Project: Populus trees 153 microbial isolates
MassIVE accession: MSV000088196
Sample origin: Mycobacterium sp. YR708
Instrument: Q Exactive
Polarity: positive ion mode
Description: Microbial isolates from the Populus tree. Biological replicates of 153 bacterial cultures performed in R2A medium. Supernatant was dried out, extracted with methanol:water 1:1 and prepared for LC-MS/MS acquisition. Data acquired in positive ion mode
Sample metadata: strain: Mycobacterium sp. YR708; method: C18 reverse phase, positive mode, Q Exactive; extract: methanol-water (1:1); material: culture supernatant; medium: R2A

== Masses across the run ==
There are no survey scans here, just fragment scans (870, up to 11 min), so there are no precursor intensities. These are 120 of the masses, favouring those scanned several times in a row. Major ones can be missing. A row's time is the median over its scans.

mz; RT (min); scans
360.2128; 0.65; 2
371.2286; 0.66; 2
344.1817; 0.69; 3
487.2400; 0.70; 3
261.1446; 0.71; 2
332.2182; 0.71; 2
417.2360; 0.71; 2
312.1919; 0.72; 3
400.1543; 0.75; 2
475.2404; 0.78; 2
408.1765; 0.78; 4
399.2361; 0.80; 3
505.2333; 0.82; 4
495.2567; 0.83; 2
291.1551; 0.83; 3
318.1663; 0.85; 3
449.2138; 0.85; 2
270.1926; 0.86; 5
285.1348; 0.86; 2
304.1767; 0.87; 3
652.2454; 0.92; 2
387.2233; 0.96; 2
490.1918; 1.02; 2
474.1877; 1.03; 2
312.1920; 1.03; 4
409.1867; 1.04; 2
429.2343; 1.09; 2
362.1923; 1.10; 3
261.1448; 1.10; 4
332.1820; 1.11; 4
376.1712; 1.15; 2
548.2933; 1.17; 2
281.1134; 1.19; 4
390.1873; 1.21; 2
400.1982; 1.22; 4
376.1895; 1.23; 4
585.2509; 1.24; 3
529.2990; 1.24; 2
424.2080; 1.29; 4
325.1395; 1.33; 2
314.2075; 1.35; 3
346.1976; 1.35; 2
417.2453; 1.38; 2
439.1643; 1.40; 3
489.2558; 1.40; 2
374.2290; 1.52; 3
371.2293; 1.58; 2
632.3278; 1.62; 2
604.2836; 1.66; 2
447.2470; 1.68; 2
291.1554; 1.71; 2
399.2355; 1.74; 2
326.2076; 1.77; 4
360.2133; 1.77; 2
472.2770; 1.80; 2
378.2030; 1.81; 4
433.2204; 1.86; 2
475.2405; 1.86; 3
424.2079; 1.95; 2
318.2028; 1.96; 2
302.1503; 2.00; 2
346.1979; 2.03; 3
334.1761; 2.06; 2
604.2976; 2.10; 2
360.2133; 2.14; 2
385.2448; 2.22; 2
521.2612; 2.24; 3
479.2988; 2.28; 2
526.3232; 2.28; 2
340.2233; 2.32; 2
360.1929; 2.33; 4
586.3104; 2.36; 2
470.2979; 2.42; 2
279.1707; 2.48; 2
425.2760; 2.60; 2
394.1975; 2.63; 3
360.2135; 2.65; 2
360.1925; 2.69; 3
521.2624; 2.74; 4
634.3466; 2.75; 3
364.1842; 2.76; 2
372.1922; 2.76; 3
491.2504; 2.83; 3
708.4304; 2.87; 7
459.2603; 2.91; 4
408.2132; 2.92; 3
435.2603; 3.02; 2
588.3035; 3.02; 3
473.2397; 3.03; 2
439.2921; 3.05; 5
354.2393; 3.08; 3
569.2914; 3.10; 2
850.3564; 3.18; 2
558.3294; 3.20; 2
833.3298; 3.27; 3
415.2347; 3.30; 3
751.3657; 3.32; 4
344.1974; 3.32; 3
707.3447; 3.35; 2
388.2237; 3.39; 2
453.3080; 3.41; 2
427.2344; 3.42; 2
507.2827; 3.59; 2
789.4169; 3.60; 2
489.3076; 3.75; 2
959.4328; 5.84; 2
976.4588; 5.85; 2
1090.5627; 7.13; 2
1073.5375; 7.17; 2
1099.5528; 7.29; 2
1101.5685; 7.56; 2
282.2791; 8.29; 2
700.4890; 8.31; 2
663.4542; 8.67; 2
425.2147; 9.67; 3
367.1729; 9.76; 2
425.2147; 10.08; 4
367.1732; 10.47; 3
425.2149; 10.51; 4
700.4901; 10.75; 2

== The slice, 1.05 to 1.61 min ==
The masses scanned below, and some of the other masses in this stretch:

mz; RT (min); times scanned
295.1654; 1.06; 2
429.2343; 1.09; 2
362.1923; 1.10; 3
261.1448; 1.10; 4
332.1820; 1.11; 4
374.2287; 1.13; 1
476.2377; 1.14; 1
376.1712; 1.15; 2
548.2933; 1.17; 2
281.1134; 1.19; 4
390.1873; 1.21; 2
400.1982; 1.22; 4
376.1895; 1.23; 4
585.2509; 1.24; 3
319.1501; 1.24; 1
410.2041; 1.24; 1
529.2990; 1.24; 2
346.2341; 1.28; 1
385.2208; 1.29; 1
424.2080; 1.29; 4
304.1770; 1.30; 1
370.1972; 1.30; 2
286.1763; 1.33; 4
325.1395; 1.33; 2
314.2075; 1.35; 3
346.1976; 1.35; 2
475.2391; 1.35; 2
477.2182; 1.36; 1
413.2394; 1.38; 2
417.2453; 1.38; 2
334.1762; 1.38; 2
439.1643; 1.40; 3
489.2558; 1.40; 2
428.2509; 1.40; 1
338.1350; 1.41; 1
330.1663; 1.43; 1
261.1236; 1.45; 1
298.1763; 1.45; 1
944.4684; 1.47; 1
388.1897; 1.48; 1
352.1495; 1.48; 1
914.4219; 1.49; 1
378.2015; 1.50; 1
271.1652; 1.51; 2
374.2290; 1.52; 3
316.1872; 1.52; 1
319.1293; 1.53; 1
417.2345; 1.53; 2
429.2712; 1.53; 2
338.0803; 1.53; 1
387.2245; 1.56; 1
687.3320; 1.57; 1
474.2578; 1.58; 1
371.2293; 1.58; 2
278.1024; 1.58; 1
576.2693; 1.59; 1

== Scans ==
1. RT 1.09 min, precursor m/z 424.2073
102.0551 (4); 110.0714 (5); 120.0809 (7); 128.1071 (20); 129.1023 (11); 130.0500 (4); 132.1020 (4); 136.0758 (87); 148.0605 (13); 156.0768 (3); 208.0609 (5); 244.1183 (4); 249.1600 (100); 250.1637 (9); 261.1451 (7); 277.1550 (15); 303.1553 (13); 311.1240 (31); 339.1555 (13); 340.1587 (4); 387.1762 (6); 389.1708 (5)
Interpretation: Likely formula C20H29N3O7 ([M+H]+, ion C20H30N3O7+).
Ranked candidates for C20H29N3O7 [M+H]+:
  Tyr-Leu-Glu, CC(C)CC(NC(=O)C(N)Cc1ccc(O)cc1)C(=O)NC(CCC(=O)O)C(=O)O 10%
  Leu-Tyr-Glu, CC(C)CC(N)C(=O)NC(Cc1ccc(O)cc1)C(=O)NC(CCC(=O)O)C(=O)O 4%
  other 86%

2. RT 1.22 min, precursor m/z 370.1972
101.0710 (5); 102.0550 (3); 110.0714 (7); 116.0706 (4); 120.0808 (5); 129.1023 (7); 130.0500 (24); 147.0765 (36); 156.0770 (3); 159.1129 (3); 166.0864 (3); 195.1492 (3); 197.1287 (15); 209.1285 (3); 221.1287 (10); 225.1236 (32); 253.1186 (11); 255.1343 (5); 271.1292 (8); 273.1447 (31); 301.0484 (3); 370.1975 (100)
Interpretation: Assigned product ions: 273.1447 C12H21N2O5+, 253.1186 C12H17N2O4+, 225.1236 C11H17N2O3+, 197.1287 C10H17N2O2+, 147.0765 C5H11N2O3+, 130.0500 C5H8NO3+. Likely formula C17H27N3O6 ([M+H]+, ion C17H28N3O6+).

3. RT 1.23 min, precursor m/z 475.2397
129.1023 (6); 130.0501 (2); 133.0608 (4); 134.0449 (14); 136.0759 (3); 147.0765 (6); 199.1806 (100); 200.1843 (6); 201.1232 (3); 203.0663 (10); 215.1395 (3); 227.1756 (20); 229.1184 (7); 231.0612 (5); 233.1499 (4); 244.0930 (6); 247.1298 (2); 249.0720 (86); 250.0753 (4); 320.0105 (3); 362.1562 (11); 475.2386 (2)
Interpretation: Likely formula C20H34N4O9 ([M+H]+, ion C20H35N4O9+).

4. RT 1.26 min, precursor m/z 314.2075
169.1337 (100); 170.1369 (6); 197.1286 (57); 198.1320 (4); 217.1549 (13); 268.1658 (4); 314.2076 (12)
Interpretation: Likely Pro-Val-Val, CC(C)C(NC(=O)C(NC(=O)C1CCCN1)C(C)C)C(=O)O or a close isomer (C15H27N3O4, [M+H]+).

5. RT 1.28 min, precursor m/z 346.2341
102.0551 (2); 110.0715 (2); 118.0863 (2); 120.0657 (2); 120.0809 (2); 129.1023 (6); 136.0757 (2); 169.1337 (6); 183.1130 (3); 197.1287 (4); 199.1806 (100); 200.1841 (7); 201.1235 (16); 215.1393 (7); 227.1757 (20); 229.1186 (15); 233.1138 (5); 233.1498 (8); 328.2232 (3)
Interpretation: Fragment formulas: 227.1757 C12H23N2O2+, 199.1806 C11H23N2O+. Tentatively Leu-Thr-Ile, CCC(C)C(NC(=O)C(NC(=O)C(N)CC(C)C)C(C)O)C(=O)O or a related isomer (C16H31N3O5, [M+H]+).

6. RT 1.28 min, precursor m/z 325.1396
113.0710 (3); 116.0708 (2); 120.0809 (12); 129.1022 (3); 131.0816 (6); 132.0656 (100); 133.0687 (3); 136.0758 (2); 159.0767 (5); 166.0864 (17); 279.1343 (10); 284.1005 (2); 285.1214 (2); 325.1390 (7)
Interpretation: Level 3: related to the [M+H]+ ion of H-Thr-Phe-OH, CC(O)C(N)C(=O)NC(Cc1ccccc1)C(=O)O, with +C2H2O2 (+58.0055 Da). Formula C15H20N2O6, [M+H]+. The formula is firmer than the structure.

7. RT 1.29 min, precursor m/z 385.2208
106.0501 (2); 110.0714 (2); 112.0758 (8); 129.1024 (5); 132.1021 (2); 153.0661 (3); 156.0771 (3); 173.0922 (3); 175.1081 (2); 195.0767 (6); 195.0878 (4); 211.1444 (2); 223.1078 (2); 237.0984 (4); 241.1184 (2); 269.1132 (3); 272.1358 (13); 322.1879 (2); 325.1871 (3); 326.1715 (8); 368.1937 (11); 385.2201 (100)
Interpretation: Neutral losses: NH3 to 368.1937. Low-mass fragments fit 173.0922 C7H13N2O3+, 156.0771 C6H10N3O2+, 153.0661 C7H9N2O2+, 112.0758 C6H10NO+, 110.0714 C5H8N3+. Ranked ion formulas (unconfirmed): C16H29N6O5+, score 0.46. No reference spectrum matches.

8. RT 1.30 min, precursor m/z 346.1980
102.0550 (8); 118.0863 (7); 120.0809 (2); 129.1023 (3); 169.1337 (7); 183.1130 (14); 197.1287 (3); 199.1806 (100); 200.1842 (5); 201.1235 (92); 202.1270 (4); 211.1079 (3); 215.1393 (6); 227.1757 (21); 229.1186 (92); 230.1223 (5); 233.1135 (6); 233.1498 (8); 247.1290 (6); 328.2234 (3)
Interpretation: Assigned product ions: 229.1186 C10H17N2O4+, 201.1235 C9H17N2O3+, 199.1806 C11H23N2O+. Likely formula C15H27N3O6 ([M+H]+, ion C15H28N3O6+).
Ranked candidates for C15H27N3O6 [M+H]+:
  Glu-Val-Val, CC(C)C(NC(=O)C(NC(=O)C(N)CCC(=O)O)C(C)C)C(=O)O 10%
  Val-Glu-Val, CC(C)C(N)C(=O)NC(CCC(=O)O)C(=O)NC(C(=O)O)C(C)C 5%
  other 85%

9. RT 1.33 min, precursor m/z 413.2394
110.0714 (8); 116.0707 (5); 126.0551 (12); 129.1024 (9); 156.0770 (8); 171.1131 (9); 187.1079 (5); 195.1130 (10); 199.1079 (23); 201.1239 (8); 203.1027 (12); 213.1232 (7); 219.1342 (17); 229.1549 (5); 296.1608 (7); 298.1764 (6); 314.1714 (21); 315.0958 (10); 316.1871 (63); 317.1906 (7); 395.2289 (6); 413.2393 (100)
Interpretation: Likely formula C19H32N4O6 ([M+H]+, ion C19H33N4O6+).
Ranked candidates for C19H32N4O6 [M+H]+:
  CC(C)C(NC(=O)C(NC(=O)C1CCCN1C(=O)C1CCCN1)C(C)O)C(=O)O (in silico) 20%
  other 80%

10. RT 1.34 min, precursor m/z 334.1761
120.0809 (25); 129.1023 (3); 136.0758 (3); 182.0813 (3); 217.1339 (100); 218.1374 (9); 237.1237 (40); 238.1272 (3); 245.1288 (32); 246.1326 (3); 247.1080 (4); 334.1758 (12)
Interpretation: Peaks explained: 245.1288 C14H17N2O2+, 237.1237 C12H17N2O3+, 217.1339 C13H17N2O+. Tentatively Pro-Phe-Ala, CC(NC(=O)C(Cc1ccccc1)NC(=O)C1CCCN1)C(=O)O or a related isomer (C17H23N3O4, [M+H]+).
Ranked candidates for C17H23N3O4 [M+H]+:
  Pro-Phe-Ala, CC(NC(=O)C(Cc1ccccc1)NC(=O)C1CCCN1)C(=O)O 35%
  other 65%

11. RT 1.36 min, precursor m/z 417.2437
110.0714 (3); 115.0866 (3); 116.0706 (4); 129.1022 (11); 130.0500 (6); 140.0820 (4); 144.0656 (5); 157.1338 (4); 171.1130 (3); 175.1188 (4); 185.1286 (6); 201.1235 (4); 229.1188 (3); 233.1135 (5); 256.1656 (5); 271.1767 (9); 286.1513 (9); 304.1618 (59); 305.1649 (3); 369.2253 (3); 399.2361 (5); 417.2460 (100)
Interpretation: Assigned ions: 304.1618 C11H22N5O5+, 286.1513 C11H20N5O4+, 271.1767 C12H23N4O3+, 256.1656 C12H22N3O3+, 185.1286 C9H17N2O2+, 130.0500 C5H8NO3+. Likely formula C17H32N6O6 ([M+H]+, ion C17H33N6O6+).

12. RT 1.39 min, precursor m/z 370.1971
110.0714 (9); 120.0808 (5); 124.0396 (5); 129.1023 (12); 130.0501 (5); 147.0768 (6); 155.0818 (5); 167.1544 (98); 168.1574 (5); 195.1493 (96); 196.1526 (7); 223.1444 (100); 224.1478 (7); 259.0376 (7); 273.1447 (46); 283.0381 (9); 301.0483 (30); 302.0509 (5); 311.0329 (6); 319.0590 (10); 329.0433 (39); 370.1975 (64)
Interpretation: Likely formula C17H27N3O6 ([M+H]+, ion C17H28N3O6+).

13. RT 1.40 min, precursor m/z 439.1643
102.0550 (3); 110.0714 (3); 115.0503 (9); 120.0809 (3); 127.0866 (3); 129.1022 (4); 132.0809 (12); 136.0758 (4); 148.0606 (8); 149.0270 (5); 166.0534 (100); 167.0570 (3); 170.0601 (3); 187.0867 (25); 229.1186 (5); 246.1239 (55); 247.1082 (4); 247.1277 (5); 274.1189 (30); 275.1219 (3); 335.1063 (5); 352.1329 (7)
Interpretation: Likely formula C19H26N4O6S ([M+H]+, ion C19H27N4O6S+).
Ranked candidates for C19H26N4O6S [M+H]+:
  CS(=O)CCC(NC(=O)C(Cc1c[nH]c2ccccc12)NC(=O)C(N)CO)C(=O)O (in silico) 17%
  other 83%

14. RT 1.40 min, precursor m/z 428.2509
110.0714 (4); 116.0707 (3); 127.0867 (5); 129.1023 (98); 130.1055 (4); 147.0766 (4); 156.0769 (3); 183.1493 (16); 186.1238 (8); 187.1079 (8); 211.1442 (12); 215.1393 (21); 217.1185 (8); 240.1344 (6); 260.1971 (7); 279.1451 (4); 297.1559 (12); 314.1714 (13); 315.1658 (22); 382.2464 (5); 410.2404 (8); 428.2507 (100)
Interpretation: Fragments: 315.1658 C13H23N4O5+, 314.1714 C14H24N3O5+, 297.1559 C13H21N4O4+, 215.1393 C10H19N2O3+, 211.1442 C11H19N2O2+, 183.1493 C10H19N2O+. Likely formula C19H33N5O6 ([M+H]+, ion C19H34N5O6+).

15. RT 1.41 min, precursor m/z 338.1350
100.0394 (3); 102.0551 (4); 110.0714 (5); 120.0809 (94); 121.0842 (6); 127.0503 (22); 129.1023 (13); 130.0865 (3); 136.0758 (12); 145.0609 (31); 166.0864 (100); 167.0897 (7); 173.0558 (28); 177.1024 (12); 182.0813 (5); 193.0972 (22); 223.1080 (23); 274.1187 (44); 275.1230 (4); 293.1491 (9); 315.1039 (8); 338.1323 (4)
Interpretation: Neutral losses: CH2O2 + H2O to 274.1187. Tentatively Asp-Gly-Phe, NC(CC(=O)O)C(=O)NCC(=O)NC(Cc1ccccc1)C(=O)O or a related isomer (C15H19N3O6, [M+H]+).

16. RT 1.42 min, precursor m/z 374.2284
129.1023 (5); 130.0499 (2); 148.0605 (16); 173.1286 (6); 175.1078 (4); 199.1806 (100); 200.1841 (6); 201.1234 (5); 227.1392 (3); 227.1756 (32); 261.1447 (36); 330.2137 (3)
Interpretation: Likely formula C17H31N3O6 ([M+H]+, ion C17H32N3O6+).
Ranked candidates for C17H31N3O6 [M+H]+:
  Leu-Leu-Glu, CC(C)CC(N)C(=O)NC(CC(C)C)C(=O)NC(CCC(=O)O)C(=O)O 15%
  Ile-Ile-Glu, CCC(C)C(N)C(=O)NC(C(=O)NC(CCC(=O)O)C(=O)O)C(C)CC 6%
  Ile-Leu-Glu, CCC(C)C(N)C(=O)NC(CC(C)C)C(=O)NC(CCC(=O)O)C(=O)O 4%
  Leu-Ile-Glu, CCC(C)C(NC(=O)C(N)CC(C)C)C(=O)NC(CCC(=O)O)C(=O)O 3%
  other 72%

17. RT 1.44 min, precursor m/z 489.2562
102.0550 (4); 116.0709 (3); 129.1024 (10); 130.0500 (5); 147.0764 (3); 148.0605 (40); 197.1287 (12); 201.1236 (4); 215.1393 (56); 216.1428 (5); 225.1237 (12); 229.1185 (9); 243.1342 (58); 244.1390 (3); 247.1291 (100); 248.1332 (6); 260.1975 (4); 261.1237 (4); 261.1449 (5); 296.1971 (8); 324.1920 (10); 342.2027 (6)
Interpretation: Likely formula C21H36N4O9 ([M+H]+, ion C21H37N4O9+). Likely class: Polypeptides.

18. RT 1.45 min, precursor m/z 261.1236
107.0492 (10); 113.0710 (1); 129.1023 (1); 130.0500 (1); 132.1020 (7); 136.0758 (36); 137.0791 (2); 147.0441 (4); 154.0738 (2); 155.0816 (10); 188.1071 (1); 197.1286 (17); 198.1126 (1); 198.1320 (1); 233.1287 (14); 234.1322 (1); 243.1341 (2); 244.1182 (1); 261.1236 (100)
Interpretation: Neutral losses: CO to 233.1287. Likely cyclo(tyrosyl-prolyl), O=C1NC(Cc2ccc(O)cc2)C(=O)N2CCCC12 or a close isomer (C14H16N2O3, [M+H]+).
Ranked candidates for C14H16N2O3 [M+H]+:
  cyclo(tyrosyl-prolyl), O=C1NC(Cc2ccc(O)cc2)C(=O)N2CCCC12 41%
  other 59%

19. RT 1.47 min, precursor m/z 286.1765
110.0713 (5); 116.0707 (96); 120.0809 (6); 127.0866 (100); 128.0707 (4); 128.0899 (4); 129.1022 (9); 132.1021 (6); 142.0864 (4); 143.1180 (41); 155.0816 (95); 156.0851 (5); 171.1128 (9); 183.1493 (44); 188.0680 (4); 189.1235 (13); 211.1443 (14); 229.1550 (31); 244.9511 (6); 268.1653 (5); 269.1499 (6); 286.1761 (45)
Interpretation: Likely formula C13H23N3O4 ([M+H]+, ion C13H24N3O4+). Likely class: Polypeptides.
Ranked candidates for C13H23N3O4 [M+H]+:
  Gly-Pro-Ile, CCC(C)C(NC(=O)C1CCCN1C(=O)CN)C(=O)O 20%
  Gly-Pro-Leu, CC(C)CC(NC(=O)C1CCCN1C(=O)CN)C(=O)O 17%
  other 63%

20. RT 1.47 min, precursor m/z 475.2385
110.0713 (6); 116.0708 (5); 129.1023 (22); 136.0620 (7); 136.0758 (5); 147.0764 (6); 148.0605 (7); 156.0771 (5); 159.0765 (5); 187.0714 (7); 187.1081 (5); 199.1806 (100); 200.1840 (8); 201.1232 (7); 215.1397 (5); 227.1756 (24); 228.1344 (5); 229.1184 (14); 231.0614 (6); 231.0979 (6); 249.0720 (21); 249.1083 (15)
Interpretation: Low-mass fragments fit 156.0771 C6H10N3O2+, 147.0764 C5H11N2O3+, 136.0620 C5H6N5+, 110.0713 C5H8N3+. Formula: undetermined. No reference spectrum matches.

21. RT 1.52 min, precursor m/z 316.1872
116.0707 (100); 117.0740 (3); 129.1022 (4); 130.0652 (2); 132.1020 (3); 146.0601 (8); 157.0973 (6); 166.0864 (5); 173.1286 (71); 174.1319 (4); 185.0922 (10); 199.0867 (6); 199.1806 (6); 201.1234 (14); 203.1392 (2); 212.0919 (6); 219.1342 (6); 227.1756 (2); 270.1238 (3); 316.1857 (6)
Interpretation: Assigned product ions: 201.1234 C9H17N2O3+, 185.0922 C8H13N2O3+, 173.1286 C8H17N2O2+, 116.0707 C5H10NO2+. Tentatively Leu-Ser-Pro, CC(C)CC(N)C(=O)NC(CO)C(=O)N1CCCC1C(=O)O or a related isomer (C14H25N3O5, [M+H]+).

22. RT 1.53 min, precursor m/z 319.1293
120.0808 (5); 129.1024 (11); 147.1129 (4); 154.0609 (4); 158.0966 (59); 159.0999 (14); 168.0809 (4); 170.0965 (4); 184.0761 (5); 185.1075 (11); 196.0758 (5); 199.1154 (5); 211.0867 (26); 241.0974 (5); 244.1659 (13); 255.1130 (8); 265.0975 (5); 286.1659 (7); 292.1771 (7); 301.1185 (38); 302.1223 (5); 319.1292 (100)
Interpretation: Neutral losses: H2O to 301.1185, CH2O2 + H2O to 255.1130. Best ion formula, uncertain: C16H19N2O5+. Another ion of the same compound would help confirm this.

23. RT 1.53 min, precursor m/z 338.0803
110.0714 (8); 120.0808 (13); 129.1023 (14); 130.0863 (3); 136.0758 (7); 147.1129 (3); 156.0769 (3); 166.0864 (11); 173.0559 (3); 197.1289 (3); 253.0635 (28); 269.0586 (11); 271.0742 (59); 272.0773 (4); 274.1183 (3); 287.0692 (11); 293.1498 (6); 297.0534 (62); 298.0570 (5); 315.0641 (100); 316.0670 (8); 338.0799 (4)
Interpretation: Low-mass fragments fit 136.0758 C8H10NO+, 110.0714 C5H8N3+. Formula: undetermined. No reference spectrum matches.

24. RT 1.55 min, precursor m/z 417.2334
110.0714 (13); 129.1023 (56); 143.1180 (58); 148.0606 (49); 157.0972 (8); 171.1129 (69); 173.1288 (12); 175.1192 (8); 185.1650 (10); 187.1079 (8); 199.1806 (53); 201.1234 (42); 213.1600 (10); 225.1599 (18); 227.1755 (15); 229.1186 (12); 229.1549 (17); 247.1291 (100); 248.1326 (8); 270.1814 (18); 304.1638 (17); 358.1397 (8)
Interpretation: Best ion formula, uncertain: C18H33N4O7+. This scan alone may not settle the call.

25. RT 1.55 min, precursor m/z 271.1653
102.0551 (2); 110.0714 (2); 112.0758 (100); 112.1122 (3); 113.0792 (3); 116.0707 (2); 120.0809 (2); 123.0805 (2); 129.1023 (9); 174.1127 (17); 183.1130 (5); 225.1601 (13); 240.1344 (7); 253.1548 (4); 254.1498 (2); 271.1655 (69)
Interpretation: Likely formula C13H22N2O4 ([M+H]+, ion C13H23N2O4+).

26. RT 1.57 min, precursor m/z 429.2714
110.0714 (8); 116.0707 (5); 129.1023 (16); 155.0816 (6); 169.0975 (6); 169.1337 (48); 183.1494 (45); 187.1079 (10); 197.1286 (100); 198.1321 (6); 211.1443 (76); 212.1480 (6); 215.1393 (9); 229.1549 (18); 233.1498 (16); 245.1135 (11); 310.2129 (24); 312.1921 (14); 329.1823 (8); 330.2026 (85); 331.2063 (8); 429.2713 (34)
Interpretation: Composition C20H37N4O6+; not identified further. Likely class: Polypeptides.

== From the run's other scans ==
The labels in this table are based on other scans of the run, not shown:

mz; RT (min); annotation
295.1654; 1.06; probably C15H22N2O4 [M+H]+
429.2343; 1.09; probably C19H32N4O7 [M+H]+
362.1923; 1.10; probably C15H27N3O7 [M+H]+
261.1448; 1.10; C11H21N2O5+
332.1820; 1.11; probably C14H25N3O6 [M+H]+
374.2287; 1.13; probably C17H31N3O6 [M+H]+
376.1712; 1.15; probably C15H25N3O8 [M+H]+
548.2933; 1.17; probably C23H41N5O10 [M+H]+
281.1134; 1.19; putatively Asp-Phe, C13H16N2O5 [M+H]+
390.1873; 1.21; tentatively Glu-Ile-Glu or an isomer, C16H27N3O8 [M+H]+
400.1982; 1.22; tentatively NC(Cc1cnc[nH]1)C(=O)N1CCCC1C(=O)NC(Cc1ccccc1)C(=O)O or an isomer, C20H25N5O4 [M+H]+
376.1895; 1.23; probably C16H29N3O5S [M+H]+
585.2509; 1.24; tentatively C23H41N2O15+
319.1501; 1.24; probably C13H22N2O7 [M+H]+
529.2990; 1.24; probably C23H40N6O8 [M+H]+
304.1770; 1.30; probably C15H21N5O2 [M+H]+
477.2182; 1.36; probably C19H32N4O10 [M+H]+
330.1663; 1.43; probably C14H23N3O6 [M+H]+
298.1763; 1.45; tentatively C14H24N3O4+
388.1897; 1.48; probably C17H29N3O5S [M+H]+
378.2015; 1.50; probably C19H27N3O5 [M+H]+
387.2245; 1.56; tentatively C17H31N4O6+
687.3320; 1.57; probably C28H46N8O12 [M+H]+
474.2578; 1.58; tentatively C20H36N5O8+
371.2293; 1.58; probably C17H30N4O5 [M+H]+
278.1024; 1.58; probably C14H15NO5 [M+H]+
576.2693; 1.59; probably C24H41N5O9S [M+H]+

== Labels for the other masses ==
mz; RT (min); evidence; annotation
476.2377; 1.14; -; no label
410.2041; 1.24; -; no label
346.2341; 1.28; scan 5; tentatively Leu-Thr-Ile or an isomer, C16H31N3O5 [M+H]+
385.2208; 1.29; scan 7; no label
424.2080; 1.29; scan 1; probably C20H29N3O7 [M+H]+
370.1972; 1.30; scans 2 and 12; probably C17H27N3O6 [M+H]+
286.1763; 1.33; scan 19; probably C13H23N3O4 [M+H]+
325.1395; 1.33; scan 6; probably C15H20N2O6 [M+H]+
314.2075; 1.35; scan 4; likely Pro-Val-Val or an isomer, C15H27N3O4 [M+H]+
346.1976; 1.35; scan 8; probably C15H27N3O6 [M+H]+
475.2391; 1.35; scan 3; probably C20H34N4O9 [M+H]+
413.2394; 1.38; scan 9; probably C19H32N4O6 [M+H]+
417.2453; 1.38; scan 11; probably C17H32N6O6 [M+H]+
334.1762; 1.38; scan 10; tentatively Pro-Phe-Ala or an isomer, C17H23N3O4 [M+H]+
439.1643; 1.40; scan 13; probably C19H26N4O6S [M+H]+
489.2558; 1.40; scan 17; probably C21H36N4O9 [M+H]+
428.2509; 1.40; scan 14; probably C19H33N5O6 [M+H]+
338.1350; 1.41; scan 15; tentatively Asp-Gly-Phe or an isomer, C15H19N3O6 [M+H]+
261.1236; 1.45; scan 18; likely cyclo(tyrosyl-prolyl) or an isomer, C14H16N2O3 [M+H]+
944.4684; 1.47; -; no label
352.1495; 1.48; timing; probably [M+Na]+ of the molecule that gives 330.1663 (C14H23N3O6)
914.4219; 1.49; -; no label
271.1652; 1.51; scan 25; probably C13H22N2O4 [M+H]+
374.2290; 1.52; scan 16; probably C17H31N3O6 [M+H]+
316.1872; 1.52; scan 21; tentatively Leu-Ser-Pro or an isomer, C14H25N3O5 [M+H]+
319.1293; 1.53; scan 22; tentatively C16H19N2O5+
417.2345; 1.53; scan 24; tentatively C18H33N4O7+
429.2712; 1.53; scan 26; C20H37N4O6+
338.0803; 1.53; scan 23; no label

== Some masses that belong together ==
- At 1.43 min, 2 masses probably come from one molecule, C14H23N3O6: 330.1663 [M+H]+ and 352.1495 [M+Na]+.